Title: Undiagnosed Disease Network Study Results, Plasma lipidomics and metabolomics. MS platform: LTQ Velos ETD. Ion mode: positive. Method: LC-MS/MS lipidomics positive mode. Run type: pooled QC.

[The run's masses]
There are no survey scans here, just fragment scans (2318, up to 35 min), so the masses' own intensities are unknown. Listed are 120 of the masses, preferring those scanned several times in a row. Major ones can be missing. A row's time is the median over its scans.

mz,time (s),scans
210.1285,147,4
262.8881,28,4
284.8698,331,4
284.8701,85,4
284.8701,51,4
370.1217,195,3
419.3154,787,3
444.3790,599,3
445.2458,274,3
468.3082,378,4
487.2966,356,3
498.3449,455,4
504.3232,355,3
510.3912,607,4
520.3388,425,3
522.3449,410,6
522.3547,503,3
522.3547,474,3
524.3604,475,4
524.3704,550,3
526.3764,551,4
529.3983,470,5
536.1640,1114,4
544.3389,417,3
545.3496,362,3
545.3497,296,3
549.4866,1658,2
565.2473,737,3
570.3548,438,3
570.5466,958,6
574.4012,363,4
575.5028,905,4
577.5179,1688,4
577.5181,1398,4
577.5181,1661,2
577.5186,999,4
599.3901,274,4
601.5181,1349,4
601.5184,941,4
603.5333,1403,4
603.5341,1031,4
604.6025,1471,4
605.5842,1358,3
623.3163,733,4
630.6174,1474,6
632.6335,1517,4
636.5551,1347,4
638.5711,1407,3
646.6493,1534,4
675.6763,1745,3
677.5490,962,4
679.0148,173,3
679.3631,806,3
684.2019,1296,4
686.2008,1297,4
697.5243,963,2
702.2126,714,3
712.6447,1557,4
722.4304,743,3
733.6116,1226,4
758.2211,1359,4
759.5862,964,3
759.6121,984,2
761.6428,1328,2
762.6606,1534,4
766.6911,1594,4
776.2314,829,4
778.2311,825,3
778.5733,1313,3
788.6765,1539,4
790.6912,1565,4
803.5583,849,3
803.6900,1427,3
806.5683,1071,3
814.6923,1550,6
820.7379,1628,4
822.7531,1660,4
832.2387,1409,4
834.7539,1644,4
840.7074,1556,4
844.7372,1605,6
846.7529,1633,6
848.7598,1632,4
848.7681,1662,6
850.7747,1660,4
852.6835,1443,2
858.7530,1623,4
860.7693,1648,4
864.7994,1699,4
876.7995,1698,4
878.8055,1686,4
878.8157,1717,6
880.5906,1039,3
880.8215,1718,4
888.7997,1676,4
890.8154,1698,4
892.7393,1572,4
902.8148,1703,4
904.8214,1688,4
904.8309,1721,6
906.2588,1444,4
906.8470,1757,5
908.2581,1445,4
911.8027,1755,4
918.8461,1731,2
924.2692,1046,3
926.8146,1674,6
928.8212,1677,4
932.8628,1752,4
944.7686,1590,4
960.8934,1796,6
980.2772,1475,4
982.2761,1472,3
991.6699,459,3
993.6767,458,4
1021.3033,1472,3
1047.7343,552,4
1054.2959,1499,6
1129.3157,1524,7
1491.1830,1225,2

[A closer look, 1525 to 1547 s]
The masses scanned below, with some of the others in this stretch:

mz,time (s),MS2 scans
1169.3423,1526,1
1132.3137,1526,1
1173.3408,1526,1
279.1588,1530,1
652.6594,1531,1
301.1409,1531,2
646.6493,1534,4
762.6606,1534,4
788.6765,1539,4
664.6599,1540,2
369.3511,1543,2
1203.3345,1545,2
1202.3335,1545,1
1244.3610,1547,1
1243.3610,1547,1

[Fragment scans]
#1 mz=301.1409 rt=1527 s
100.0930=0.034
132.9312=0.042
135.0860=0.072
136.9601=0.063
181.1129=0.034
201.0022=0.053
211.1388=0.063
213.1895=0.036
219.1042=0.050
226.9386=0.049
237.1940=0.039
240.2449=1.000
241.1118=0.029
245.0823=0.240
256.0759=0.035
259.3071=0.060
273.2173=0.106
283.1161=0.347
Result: Ion formula probably C16H22NaO4+. A better scan would help confirm this. Some main peaks are unassigned, so the spectrum may be mixed.

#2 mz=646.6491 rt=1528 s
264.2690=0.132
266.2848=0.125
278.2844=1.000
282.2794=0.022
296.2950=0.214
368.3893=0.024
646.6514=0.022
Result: Composition C43H84NO2+; not identified further.
Annotated peaks:
264.2690 = C18H34N+
266.2848 = C18H36N+
278.2844 = C19H36N+
296.2950 = C19H38NO+
646.6514 = precursor

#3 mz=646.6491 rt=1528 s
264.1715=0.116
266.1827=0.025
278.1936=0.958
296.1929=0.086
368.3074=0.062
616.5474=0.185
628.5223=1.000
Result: Composition C43H84NO2+; not identified further. A better scan would help confirm this. Some main peaks are unassigned, so the spectrum may be mixed.

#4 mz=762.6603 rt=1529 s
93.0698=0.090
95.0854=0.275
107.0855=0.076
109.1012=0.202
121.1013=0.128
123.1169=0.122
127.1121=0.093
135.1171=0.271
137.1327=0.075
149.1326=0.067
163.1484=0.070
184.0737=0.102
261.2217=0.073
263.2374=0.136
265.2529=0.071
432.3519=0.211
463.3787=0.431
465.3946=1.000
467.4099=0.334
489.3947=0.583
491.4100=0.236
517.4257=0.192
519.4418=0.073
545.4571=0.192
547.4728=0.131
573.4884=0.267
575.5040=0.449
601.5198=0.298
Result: triacylglycerol; TG 44:3; C47H84O6; [M+NH4]+. Only the total of carbons and double bonds is known.
Annotated peaks:
93.0698 = C7H9+
95.0854 = C7H11+
107.0855 = C8H11+
109.1012 = C8H13+
121.1013 = C9H13+
123.1169 = C9H15+
127.1121 = C8H15O+
135.1171 = C10H15+
137.1327 = C10H17+
149.1326 = C11H17+
163.1484 = C12H19+
261.2217 = C18H29O+
263.2374 = C18H31O+
265.2529 = C18H33O+
463.3787 = C29H51O4+
465.3946 = C29H53O4+
467.4099 = C29H55O4+
489.3947 = C31H53O4+
491.4100 = C31H55O4+
517.4257 = C33H57O4+
519.4418 = C33H59O4+
545.4571 = C35H61O4+
547.4728 = C35H63O4+
573.4884 = C37H65O4+
575.5040 = C37H67O4+
601.5198 = C39H69O4+

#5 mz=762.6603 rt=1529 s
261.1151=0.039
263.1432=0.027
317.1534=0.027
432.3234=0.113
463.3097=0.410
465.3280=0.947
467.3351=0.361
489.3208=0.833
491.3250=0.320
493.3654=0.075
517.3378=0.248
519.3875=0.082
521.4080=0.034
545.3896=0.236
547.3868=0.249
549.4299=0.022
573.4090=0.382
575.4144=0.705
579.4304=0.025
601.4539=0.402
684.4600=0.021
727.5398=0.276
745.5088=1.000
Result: Composition C47H88NO6+; not identified further. A better scan would help confirm this. Some main peaks are unassigned, so the spectrum may be mixed.

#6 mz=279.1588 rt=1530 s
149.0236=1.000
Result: Likely formula C16H22O4 ([M+H]+, ion C16H23O4+). Likely class: Benzene and substituted derivatives.
Annotated peaks:
149.0236 = C8H5O3+
Chance of each structure for C16H22O4 [M+H]+:
Dibutyl phthalate, CCCCOC(=O)c1ccccc1C(=O)OCCCC: 0.29
Diisobutyl phthalate, CC(C)COC(=O)c1ccccc1C(=O)OCC(C)C: 0.08
Octyl hydrogen phthalate, CCCCCCCCOC(=O)c1ccccc1C(=O)O: 0.06
MEHP, CCCCC(CC)COC(=O)c1ccccc1C(=O)O: 0.05
something else: 0.52

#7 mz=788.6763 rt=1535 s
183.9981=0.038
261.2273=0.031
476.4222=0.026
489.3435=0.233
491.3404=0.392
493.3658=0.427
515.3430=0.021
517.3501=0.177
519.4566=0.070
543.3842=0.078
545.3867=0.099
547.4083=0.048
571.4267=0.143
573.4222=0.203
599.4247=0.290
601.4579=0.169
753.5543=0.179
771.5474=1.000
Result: Ion formula probably C49H90NO6+. Some main peaks are unassigned, so the spectrum may be mixed.

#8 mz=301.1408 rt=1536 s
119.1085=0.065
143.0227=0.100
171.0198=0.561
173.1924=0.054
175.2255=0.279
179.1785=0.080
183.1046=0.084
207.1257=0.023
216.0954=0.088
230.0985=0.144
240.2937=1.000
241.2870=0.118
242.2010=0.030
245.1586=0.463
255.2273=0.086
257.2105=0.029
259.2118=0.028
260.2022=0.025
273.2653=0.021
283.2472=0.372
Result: Ion formula probably C16H22NaO4+. A better scan would help confirm this. Some main peaks are unassigned, so the spectrum may be mixed.

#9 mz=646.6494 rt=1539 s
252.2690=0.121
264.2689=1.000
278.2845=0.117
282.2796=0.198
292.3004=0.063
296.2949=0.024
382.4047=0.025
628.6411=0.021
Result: ceramide; Cer 18:1;O2/25:0; C43H85NO3; [M+H-H2O]+.
Annotated peaks:
252.2690 = C17H34N+
264.2689 = C18H34N+
278.2845 = C19H36N+
282.2796 = C18H36NO+
292.3004 = C20H38N+

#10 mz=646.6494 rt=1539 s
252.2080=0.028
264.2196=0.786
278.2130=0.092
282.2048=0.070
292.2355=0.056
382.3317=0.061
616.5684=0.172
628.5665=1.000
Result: Composition C43H84NO2+; not identified further. A better scan would help confirm this. Some main peaks are unassigned, so the spectrum may be mixed.

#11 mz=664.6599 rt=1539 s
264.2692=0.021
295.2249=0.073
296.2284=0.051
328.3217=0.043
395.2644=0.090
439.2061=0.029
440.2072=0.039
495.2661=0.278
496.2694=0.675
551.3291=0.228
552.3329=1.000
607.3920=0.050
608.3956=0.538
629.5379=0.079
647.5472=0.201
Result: Ion formula probably C43H86NO3+. Some main peaks are unassigned, so the spectrum may be mixed.

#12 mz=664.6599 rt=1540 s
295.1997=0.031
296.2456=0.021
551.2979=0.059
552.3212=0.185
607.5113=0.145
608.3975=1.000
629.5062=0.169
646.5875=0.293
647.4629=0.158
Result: Composition C43H86NO3+; not identified further. A better scan would help confirm this. Some main peaks are unassigned, so the spectrum may be mixed.

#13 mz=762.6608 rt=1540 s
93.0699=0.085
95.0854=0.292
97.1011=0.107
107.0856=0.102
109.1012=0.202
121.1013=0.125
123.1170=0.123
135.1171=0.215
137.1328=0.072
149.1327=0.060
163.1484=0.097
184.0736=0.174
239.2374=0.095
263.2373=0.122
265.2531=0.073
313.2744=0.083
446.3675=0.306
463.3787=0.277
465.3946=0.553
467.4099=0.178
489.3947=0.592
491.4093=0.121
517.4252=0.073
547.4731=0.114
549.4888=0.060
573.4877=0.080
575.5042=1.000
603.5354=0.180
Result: Lipid: TG 44:3 (C47H84O6, [M+NH4]+). Only the total of carbons and double bonds is known.
Annotated peaks:
93.0699 = C7H9+
95.0854 = C7H11+
97.1011 = C7H13+
107.0856 = C8H11+
109.1012 = C8H13+
121.1013 = C9H13+
123.1170 = C9H15+
135.1171 = C10H15+
137.1328 = C10H17+
149.1327 = C11H17+
163.1484 = C12H19+
239.2374 = C16H31O+
263.2373 = C18H31O+
265.2531 = C18H33O+
313.2744 = C19H37O3+
463.3787 = C29H51O4+
465.3946 = C29H53O4+
467.4099 = C29H55O4+
489.3947 = C31H53O4+
491.4093 = C31H55O4+
517.4252 = C33H57O4+
547.4731 = C35H63O4+
549.4888 = C35H65O4+
573.4877 = C37H65O4+
575.5042 = C37H67O4+
603.5354 = C39H71O4+

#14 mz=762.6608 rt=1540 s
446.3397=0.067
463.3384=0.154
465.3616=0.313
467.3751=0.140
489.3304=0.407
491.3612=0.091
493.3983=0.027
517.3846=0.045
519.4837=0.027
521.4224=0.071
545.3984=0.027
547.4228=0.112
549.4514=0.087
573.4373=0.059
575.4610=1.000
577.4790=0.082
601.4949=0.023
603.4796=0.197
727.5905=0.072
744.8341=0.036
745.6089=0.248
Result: Composition C47H88NO6+; not identified further. A better scan would help confirm this. Some main peaks are unassigned, so the spectrum may be mixed.

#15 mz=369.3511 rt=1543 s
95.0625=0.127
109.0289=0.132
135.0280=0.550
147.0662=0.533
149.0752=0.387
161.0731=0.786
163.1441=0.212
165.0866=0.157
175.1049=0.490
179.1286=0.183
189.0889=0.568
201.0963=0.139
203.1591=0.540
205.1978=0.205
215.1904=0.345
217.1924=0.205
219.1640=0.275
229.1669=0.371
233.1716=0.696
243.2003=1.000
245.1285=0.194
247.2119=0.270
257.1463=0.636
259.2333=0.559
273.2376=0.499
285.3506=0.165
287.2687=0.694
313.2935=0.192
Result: Composition C27H45+; not identified further. A better scan would help confirm this. Some main peaks are unassigned, so the spectrum may be mixed.

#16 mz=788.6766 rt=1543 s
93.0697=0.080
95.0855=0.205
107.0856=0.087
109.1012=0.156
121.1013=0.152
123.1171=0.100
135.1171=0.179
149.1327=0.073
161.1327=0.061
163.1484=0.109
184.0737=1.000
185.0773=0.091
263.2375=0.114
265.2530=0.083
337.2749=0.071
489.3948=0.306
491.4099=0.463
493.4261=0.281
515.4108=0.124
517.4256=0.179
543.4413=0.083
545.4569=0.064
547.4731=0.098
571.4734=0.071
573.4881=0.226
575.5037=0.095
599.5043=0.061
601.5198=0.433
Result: Lipid: TG 46:4 (C49H86O6, [M+NH4]+).
Annotated peaks:
93.0697 = C7H9+
95.0855 = C7H11+
107.0856 = C8H11+
109.1012 = C8H13+
121.1013 = C9H13+
123.1171 = C9H15+
135.1171 = C10H15+
149.1327 = C11H17+
161.1327 = C12H17+
163.1484 = C12H19+
263.2375 = C18H31O+
265.2530 = C18H33O+
337.2749 = C21H37O3+
489.3948 = C31H53O4+
491.4099 = C31H55O4+
493.4261 = C31H57O4+
515.4108 = C33H55O4+
517.4256 = C33H57O4+
543.4413 = C35H59O4+
545.4569 = C35H61O4+
547.4731 = C35H63O4+
571.4734 = C37H63O4+
573.4881 = C37H65O4+
575.5037 = C37H67O4+
599.5043 = C39H67O4+
601.5198 = C39H69O4+

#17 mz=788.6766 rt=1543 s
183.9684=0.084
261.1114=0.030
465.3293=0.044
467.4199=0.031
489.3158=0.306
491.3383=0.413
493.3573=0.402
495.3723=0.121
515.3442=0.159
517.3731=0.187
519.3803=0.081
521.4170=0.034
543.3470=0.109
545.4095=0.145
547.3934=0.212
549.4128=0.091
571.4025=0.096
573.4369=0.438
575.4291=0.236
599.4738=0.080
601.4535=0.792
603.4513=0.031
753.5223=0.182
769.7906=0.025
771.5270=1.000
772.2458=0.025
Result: Ion formula probably C49H90NO6+. A better scan would help confirm this. Some main peaks are unassigned, so the spectrum may be mixed.

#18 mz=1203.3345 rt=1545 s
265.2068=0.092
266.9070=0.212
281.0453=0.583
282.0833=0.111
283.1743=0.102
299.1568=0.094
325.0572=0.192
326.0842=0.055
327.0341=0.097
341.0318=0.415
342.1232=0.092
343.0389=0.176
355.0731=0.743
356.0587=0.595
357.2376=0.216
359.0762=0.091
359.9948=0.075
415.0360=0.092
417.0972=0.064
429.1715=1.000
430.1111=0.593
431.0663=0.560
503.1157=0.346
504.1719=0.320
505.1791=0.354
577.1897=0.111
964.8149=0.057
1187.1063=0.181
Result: Reads as siloxane background ion. A better scan would help confirm this.

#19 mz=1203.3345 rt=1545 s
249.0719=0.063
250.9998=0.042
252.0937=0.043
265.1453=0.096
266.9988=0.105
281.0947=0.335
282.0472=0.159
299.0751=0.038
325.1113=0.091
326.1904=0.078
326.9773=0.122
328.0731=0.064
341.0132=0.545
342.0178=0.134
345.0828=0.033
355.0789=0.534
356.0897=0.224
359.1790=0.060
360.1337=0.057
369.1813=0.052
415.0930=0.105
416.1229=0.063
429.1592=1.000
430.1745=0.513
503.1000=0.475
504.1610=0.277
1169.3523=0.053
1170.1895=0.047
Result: Reads as siloxane background ion. A better scan would help confirm this.

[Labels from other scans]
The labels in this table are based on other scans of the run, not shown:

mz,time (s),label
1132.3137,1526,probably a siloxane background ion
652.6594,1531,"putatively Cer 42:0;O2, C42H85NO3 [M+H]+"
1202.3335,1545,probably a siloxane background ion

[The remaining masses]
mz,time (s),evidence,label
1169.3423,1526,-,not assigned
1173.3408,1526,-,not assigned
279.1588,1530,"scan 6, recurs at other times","probably C16H22O4 [M+H]+ (perhaps background, or a peak's tail)"
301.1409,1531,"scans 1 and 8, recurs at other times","tentatively C16H22NaO4+ (the spectrum may be mixed) (perhaps background, or a peak's tail)"
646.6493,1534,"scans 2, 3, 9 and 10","Cer 18:1;O2/25:0, C43H85NO3 [M+H-H2O]+"
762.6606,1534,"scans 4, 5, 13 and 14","TG 44:3, C47H84O6 [M+NH4]+"
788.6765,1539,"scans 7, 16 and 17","TG 46:4, C49H86O6 [M+NH4]+"
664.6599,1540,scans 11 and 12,tentatively C43H86NO3+ (the spectrum may be mixed)
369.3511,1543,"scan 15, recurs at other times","probably C27H45+ (the spectrum may be mixed) (perhaps background, or a peak's tail)"
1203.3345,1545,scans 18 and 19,probably a siloxane background ion
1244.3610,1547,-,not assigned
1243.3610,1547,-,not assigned